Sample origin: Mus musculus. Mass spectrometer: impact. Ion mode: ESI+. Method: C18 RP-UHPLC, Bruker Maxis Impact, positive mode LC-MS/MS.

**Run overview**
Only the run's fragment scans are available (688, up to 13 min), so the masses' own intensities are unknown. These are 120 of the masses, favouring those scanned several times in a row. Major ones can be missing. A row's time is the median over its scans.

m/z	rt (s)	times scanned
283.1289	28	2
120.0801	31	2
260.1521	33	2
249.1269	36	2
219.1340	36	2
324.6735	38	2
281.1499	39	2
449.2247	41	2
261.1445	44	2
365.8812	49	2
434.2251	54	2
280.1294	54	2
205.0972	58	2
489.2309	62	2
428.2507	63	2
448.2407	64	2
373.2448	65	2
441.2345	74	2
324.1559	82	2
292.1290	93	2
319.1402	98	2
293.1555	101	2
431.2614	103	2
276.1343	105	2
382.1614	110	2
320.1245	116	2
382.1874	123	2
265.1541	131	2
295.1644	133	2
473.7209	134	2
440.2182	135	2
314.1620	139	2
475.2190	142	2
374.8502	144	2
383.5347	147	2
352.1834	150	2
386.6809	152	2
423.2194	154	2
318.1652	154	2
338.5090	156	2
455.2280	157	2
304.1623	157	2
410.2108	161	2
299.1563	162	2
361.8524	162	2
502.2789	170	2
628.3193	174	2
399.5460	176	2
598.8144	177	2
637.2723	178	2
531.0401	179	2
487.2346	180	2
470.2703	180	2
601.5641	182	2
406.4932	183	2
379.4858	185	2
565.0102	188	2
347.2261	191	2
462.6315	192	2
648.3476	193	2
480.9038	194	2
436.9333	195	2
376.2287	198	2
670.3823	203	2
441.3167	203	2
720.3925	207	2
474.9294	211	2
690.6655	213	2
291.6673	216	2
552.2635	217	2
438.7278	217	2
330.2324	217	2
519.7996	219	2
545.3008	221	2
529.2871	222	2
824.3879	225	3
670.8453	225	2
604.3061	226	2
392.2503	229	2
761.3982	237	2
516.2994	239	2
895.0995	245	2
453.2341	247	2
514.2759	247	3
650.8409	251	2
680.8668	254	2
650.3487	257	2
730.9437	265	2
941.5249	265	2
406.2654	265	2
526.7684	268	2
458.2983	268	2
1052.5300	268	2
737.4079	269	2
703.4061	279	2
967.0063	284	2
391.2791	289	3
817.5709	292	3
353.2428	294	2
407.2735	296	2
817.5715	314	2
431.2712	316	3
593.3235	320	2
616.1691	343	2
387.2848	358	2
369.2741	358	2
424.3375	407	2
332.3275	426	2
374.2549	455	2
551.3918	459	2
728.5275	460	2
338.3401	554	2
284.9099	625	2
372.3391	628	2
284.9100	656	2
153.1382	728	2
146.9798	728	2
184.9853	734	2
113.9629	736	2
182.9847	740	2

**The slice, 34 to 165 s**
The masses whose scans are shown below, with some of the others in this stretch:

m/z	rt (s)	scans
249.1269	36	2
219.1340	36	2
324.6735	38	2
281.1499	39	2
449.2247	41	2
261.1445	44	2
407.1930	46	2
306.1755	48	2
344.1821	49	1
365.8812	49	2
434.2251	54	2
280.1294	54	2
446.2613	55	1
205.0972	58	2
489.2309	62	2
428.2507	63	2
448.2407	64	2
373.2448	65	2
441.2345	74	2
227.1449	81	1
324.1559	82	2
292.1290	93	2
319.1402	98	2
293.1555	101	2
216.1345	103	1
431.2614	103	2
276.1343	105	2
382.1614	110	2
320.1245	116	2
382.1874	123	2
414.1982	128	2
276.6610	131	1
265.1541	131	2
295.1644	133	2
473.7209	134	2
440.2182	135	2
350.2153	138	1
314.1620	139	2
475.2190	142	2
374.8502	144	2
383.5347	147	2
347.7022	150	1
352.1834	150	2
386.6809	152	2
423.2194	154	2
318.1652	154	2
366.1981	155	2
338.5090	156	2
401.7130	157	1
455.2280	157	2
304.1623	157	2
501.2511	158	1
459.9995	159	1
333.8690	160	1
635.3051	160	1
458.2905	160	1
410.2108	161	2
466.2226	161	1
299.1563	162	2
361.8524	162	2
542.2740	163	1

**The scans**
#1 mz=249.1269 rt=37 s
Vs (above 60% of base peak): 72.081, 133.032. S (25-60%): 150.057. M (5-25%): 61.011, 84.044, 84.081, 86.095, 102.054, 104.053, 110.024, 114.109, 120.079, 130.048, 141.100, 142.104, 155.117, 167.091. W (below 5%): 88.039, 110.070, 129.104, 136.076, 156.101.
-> Likely formula C10H20N2O3S ([M+H]+, ion C10H21N2O3S+). Likely class: Carboxylic acids and derivatives.
Peak formulas, by exact mass: 61.011 C2H5S+; 72.081 C4H10N+; 84.044 C4H6NO+; 84.081 C5H10N+; 86.095 C5H12N+; 88.039 C3H6NO2+; 102.054 C4H8NO2+; 104.053 C4H10NS+; 110.024 C5H4NO2+; 130.048 C5H8NO3+; 133.032 C5H9O2S+; 136.076 C8H10NO+; 150.057 C5H12NO2S+ (loss of C5H9NO); 155.117 C8H15N2O+ (loss of C2H6O2S)

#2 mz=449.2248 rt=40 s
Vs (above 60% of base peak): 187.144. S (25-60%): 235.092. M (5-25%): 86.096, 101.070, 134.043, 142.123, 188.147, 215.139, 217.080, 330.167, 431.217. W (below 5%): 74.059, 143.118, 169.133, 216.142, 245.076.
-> Likely formula C18H32N4O9 ([M+H]+, ion C18H33N4O9+). Likely class: Polypeptides.
Chance of each structure for C18H32N4O9 [M+H]+: CC(C)CC(NC(=O)C(N)C(C)O)C(=O)NC(C(=O)NC(CC(=O)O)C(=O)O)C(C)O (in silico), p=0.11; CCC(C)C(NC(=O)C(N)C(C)O)C(=O)NC(C(=O)NC(CC(=O)O)C(=O)O)C(C)O (in silico), p=0.07; other, p=0.82
Peak formulas, by exact mass: 86.096 C5H12N+; 101.070 C4H9N2O+; 142.123 C8H16NO+; 187.144 C9H19N2O2+; 215.139 C10H19N2O3+; 217.080 C8H13N2O5+; 235.092 C8H15N2O6+; 245.076 C9H13N2O6+; 330.167 C14H24N3O6+

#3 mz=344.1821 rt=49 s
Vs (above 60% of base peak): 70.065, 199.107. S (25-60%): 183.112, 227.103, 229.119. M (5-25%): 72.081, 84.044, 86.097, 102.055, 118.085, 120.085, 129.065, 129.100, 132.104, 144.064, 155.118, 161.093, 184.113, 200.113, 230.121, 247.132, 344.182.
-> Likely formula C15H25N3O6 ([M+H]+, ion C15H26N3O6+).
Chance of each structure for C15H25N3O6 [M+H]+: Pro-Glu-Val, CC(C)C(NC(=O)C(CCC(=O)O)NC(=O)C1CCCN1)C(=O)O, p=0.20; other, p=0.80
Peak formulas, by exact mass: 70.065 C4H8N+; 72.081 C4H10N+; 84.044 C4H6NO+; 86.097 C5H12N+; 102.055 C4H8NO2+; 118.085 C5H12NO2+; 129.065 C5H9N2O2+; 144.064 C6H10NO3+; 155.118 C8H15N2O+; 161.093 C6H13N2O3+; 183.112 C9H15N2O2+; 184.113 C13H14N+; 199.107 C9H15N2O3+; 227.103 C10H15N2O4+; 229.119 C10H17N2O4+; 344.182 C15H26N3O6+ precursor

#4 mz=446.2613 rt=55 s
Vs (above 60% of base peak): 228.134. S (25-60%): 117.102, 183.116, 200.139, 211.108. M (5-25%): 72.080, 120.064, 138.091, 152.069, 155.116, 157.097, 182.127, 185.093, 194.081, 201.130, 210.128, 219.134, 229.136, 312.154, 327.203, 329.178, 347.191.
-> Likely formula C19H35N5O7 ([M+H]+, ion C19H36N5O7+).
Chance of each structure for C19H35N5O7 [M+H]+: CC(C)C(N)C(=O)NC(CCC(N)=O)C(=O)NC(C(=O)NC(C(=O)O)C(C)O)C(C)C (in silico), p=0.19; other, p=0.81
Peak formulas, by exact mass: 72.080 C4H10N+; 117.102 C5H13N2O+; 138.091 C8H12NO+; 152.069 C8H10NO2+; 157.097 C7H13N2O2+; 182.127 C9H16N3O+; 183.116 C14H15+; 185.093 C8H13N2O3+; 194.081 C10H12NO3+; 200.139 C9H18N3O2+; 210.128 C15H16N+; 211.108 C10H15N2O3+; 219.134 C9H19N2O4+; 228.134 C10H18N3O3+; 312.154 C14H22N3O5+; 327.203 C15H27N4O4+; 329.178 C14H25N4O5+; 347.191 C14H27N4O6+ (loss of C5H9NO)

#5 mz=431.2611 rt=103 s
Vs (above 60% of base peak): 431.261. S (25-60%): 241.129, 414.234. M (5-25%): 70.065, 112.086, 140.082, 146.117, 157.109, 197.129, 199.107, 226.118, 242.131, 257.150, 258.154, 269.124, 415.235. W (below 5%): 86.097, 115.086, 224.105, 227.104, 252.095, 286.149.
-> Likely formula C18H34N6O6 ([M+H]+, ion C18H35N6O6+).
Peak formulas, by exact mass: 70.065 C4H8N+; 86.097 C5H12N+; 112.086 C5H10N3+; 115.086 C5H11N2O+; 146.117 C7H16NO2+; 197.129 C10H17N2O2+; 199.107 C9H15N2O3+; 224.105 C15H14NO+; 226.118 C10H16N3O3+; 241.129 C10H17N4O3+; 252.095 C6H14N5O6+; 257.150 C12H21N2O4+; 258.154 C10H20N5O3+; 269.124 C11H17N4O4+; 286.149 C11H20N5O4+; 414.234 C18H32N5O6+ (loss of NH3); 431.261 C18H35N6O6+ precursor

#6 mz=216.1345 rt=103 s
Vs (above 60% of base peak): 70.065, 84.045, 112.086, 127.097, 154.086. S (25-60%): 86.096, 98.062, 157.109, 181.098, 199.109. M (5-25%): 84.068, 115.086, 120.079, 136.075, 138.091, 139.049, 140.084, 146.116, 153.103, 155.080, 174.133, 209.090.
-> Likely formula C9H17N3O3 ([M+H]+, ion C9H18N3O3+).
Peak formulas, by exact mass: 70.065 C4H8N+; 84.045 C4H6NO+; 86.096 C5H12N+; 112.086 C5H10N3+; 115.086 C5H11N2O+; 136.075 C8H10NO+; 138.091 C8H12NO+ (loss of CH6N2O2); 139.049 C6H7N2O2+; 146.116 C7H16NO2+ (loss of C2H2N2O); 154.086 C8H12NO2+ (loss of CH6N2O); 155.080 C7H11N2O2+ (loss of C2H7NO); 181.098 C9H13N2O2+ (loss of H2O + NH3); 199.109 C9H15N2O3+ (loss of NH3)

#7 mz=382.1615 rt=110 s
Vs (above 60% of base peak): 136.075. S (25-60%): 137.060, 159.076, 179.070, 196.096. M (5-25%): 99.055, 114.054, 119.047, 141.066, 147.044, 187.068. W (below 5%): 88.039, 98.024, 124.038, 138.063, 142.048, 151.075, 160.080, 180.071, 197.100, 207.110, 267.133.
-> Likely formula C17H23N3O7 ([M+H]+, ion C17H24N3O7+). Likely class: Polypeptides.
Chance of each structure for C17H23N3O7 [M+H]+: COC(=O)C(Cc1ccc(O)cc1)NC(=O)C(C)NC(=O)C(N)CC(=O)O (in silico), p=0.22; other, p=0.78
Peak formulas, by exact mass: 88.039 C3H6NO2+; 99.055 C4H7N2O+; 114.054 C5H8NO2+; 136.075 C8H10NO+; 137.060 C8H9O2+; 141.066 C6H9N2O2+; 147.044 C9H7O2+; 159.076 C6H11N2O3+; 179.070 C10H11O3+; 196.096 C10H14NO3+; 267.133 C13H19N2O4+

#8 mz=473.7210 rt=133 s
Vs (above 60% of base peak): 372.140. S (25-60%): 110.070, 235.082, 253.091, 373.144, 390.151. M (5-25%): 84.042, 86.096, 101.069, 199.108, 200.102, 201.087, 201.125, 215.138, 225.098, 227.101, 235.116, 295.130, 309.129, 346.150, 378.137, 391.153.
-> By mass alone: 101.069 C4H9N2O+, 86.096 C5H12N+. Possible markers: 86.096 (leucine or isoleucine immonium). No confident formula. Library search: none.

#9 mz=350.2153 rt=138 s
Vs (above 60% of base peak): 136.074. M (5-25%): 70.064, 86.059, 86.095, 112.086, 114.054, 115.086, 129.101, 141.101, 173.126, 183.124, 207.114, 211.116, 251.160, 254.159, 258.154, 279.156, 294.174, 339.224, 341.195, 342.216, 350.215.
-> By mass alone: 115.086 C5H11N2O+, 86.095 C5H12N+, 86.059 C4H8NO+, 70.064 C4H8N+. No confident formula. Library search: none.

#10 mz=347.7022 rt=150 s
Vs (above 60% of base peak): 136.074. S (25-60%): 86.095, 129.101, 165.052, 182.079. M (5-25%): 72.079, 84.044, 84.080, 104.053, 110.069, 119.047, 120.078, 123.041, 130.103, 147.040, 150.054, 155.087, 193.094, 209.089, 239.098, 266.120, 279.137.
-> By mass alone: 86.095 C5H12N+, 84.080 C5H10N+. Possible markers: 86.095 (leucine or isoleucine immonium). No confident formula. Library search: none.

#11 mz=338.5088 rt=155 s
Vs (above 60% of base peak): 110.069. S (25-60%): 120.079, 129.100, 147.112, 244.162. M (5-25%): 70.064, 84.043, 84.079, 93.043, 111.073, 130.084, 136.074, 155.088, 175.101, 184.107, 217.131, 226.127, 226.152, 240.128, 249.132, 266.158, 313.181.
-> By mass alone: 84.079 C5H10N+, 70.064 C4H8N+. Possible markers: 84.079 (lysine or pipecolate immonium), 70.064 (proline immonium). No confident formula. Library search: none.

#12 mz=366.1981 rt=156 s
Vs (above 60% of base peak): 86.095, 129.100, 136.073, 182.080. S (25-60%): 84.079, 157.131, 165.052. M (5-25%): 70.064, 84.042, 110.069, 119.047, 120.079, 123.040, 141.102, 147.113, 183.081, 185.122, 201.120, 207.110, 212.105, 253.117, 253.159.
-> Likely formula C18H27N3O5 ([M+H]+, ion C18H28N3O5+). Likely class: Polypeptides. A better scan would help confirm this.
Chance of each structure for C18H27N3O5 [M+H]+: Ile-Ala-Tyr, CCC(C)C(N)C(=O)NC(C)C(=O)NC(Cc1ccc(O)cc1)C(=O)O, p=0.06; Leu-Ala-Tyr, CC(C)CC(N)C(=O)NC(C)C(=O)NC(Cc1ccc(O)cc1)C(=O)O, p=0.05; other, p=0.89
Peak formulas, by exact mass: 70.064 C4H8N+; 84.079 C5H10N+; 86.095 C5H12N+; 110.069 C5H8N3+; 123.040 C2H7N2O4+; 141.102 C7H13N2O+; 147.113 C6H15N2O2+; 182.080 C9H12NO3+; 207.110 C11H15N2O2+; 253.117 C12H17N2O4+

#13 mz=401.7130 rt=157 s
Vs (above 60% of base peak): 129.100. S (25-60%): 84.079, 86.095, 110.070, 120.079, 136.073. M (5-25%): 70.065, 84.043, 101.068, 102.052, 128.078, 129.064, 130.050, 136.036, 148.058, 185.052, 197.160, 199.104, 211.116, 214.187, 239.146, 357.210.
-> By mass alone: 86.095 C5H12N+, 84.079 C5H10N+, 70.065 C4H8N+. Possible markers: 86.095 (leucine or isoleucine immonium), 84.079 (lysine or pipecolate immonium). No confident formula. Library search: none.

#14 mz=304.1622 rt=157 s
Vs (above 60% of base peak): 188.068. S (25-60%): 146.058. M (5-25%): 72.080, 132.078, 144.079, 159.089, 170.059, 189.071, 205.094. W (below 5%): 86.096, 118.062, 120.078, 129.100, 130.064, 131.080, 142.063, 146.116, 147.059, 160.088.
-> Composition C16H22N3O3+; not identified further. Much of the strong signal is not assigned to this ion.

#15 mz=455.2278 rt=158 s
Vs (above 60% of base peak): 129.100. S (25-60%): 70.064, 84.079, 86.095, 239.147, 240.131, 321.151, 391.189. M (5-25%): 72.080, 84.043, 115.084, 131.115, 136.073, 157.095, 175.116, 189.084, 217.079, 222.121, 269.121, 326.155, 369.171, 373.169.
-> By mass alone: 86.095 C5H12N+, 84.079 C5H10N+, 72.080 C4H10N+, 70.064 C4H8N+. Possible markers: 86.095 (leucine or isoleucine immonium), 84.079 (lysine or pipecolate immonium), 70.064 (proline immonium). No confident formula. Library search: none.

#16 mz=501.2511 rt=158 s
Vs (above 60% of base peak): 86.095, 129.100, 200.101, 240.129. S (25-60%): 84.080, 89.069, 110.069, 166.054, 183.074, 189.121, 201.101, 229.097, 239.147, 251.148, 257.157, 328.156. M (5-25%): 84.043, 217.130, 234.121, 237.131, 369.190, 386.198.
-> By mass alone: 86.095 C5H12N+, 84.080 C5H10N+. Possible markers: 86.095 (leucine or isoleucine immonium), 84.080 (lysine or pipecolate immonium). No confident formula. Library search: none.

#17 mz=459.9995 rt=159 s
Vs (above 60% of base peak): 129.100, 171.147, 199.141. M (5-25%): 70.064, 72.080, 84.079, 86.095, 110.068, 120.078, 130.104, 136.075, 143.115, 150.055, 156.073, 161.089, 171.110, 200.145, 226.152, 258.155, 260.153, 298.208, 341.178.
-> By mass alone: 86.095 C5H12N+, 72.080 C4H10N+, 70.064 C4H8N+. No confident formula. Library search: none.

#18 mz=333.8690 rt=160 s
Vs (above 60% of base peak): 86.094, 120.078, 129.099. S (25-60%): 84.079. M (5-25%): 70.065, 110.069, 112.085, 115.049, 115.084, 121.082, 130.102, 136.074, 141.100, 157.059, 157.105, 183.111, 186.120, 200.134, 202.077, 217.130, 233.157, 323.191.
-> By mass alone: 84.079 C5H10N+, 70.065 C4H8N+. Possible markers: 84.079 (lysine or pipecolate immonium). No confident formula. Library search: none.

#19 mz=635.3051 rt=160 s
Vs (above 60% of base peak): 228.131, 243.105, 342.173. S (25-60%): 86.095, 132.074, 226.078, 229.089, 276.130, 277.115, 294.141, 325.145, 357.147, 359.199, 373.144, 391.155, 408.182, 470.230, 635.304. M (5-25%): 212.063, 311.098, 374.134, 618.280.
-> Mass differences fit NH3 to 618.280. By mass alone: 86.095 C5H12N+. Possible markers: 86.095 (leucine or isoleucine immonium). No confident formula. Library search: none.

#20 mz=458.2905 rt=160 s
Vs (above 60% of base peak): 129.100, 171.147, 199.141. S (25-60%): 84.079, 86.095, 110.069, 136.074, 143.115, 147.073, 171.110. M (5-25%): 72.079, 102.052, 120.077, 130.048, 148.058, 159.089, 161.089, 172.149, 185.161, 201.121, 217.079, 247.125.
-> By mass alone: 86.095 C5H12N+, 84.079 C5H10N+, 72.079 C4H10N+. Possible markers: 86.095 (leucine or isoleucine immonium), 84.079 (lysine or pipecolate immonium). No confident formula. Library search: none.

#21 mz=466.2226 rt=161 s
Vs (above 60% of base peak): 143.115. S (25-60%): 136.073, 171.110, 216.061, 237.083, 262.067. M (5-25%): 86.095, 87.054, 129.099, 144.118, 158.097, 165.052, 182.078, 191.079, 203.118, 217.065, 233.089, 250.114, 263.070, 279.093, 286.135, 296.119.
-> By mass alone: 158.097 C11H12N+, 87.054 C3H7N2O+, 86.095 C5H12N+. Possible markers: 86.095 (leucine or isoleucine immonium). No confident formula. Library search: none.

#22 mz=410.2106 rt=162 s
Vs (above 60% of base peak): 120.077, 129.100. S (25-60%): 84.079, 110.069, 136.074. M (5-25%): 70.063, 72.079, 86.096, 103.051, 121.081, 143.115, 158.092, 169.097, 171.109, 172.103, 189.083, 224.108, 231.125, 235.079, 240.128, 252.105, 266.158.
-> By mass alone: 86.096 C5H12N+, 84.079 C5H10N+, 72.079 C4H10N+, 70.063 C4H8N+. Possible markers: 86.096 (leucine or isoleucine immonium), 84.079 (lysine or pipecolate immonium). No confident formula. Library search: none.

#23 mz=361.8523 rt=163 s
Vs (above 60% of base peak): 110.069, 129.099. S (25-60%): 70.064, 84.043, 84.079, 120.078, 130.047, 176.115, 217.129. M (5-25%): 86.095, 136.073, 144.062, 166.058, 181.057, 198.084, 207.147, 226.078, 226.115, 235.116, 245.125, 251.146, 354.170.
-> By mass alone: 86.095 C5H12N+, 84.079 C5H10N+, 70.064 C4H8N+. Possible markers: 86.095 (leucine or isoleucine immonium), 84.079 (lysine or pipecolate immonium), 70.064 (proline immonium). No confident formula. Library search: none.

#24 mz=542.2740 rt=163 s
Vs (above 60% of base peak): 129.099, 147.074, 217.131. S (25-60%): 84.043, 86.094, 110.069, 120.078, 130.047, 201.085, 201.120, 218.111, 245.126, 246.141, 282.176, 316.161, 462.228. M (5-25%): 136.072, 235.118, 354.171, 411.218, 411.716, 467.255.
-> By mass alone: 86.094 C5H12N+. Possible markers: 86.094 (leucine or isoleucine immonium). No confident formula. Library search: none.

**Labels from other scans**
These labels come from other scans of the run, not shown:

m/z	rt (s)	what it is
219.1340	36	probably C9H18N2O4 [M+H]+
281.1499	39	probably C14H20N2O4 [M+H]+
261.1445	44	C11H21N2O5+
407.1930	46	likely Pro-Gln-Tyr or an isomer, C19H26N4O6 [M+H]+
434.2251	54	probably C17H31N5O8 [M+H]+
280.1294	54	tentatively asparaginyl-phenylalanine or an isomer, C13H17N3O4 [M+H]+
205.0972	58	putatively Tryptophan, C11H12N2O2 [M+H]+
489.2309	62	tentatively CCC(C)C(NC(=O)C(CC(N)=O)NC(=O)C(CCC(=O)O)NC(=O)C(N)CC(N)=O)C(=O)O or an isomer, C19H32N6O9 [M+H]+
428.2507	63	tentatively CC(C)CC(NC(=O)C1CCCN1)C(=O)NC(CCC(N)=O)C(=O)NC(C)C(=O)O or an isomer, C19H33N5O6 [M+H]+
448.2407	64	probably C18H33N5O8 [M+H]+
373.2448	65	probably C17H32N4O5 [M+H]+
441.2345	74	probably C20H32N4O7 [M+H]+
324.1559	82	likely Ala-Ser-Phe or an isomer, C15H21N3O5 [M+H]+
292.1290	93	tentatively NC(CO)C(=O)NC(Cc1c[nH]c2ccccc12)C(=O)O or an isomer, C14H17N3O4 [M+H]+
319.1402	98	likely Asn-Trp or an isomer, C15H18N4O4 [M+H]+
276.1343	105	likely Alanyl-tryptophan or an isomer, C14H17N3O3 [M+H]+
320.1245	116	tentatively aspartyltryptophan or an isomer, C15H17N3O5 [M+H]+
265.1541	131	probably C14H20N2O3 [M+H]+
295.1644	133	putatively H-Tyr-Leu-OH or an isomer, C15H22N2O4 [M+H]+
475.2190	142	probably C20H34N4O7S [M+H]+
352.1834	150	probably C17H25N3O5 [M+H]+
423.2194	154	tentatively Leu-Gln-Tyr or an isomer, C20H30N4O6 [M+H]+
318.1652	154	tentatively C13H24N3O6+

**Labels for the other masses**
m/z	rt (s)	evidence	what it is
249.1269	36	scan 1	probably C10H20N2O3S [M+H]+
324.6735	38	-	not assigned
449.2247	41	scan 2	probably C18H32N4O9 [M+H]+
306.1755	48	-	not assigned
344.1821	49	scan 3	probably C15H25N3O6 [M+H]+
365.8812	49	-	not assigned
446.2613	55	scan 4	probably C19H35N5O7 [M+H]+
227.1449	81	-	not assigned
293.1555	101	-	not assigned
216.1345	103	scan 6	probably C9H17N3O3 [M+H]+
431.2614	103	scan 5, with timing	probably [2M+H]+ of the molecule that gives 216.1345 (C9H17N3O3)
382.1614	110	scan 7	probably C17H23N3O7 [M+H]+
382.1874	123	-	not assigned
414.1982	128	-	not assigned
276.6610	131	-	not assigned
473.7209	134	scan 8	not assigned
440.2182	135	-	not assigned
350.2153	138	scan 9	not assigned
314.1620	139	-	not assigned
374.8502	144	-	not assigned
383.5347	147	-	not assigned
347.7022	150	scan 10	not assigned
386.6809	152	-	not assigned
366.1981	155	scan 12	probably C18H27N3O5 [M+H]+
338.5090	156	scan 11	not assigned
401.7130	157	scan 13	not assigned
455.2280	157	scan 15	not assigned
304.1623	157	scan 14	probably C16H22N3O3+ (the spectrum may be mixed)
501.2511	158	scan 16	not assigned
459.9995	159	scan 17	not assigned
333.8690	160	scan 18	not assigned
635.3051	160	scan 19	not assigned
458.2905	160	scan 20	not assigned
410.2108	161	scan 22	not assigned
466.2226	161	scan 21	not assigned
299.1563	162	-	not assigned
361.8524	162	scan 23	not assigned
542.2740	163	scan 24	not assigned

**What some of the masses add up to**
- At 103 s, 2 masses probably come from one molecule, C9H17N3O3: 216.1345 [M+H]+ and 431.2614 [2M+H]+.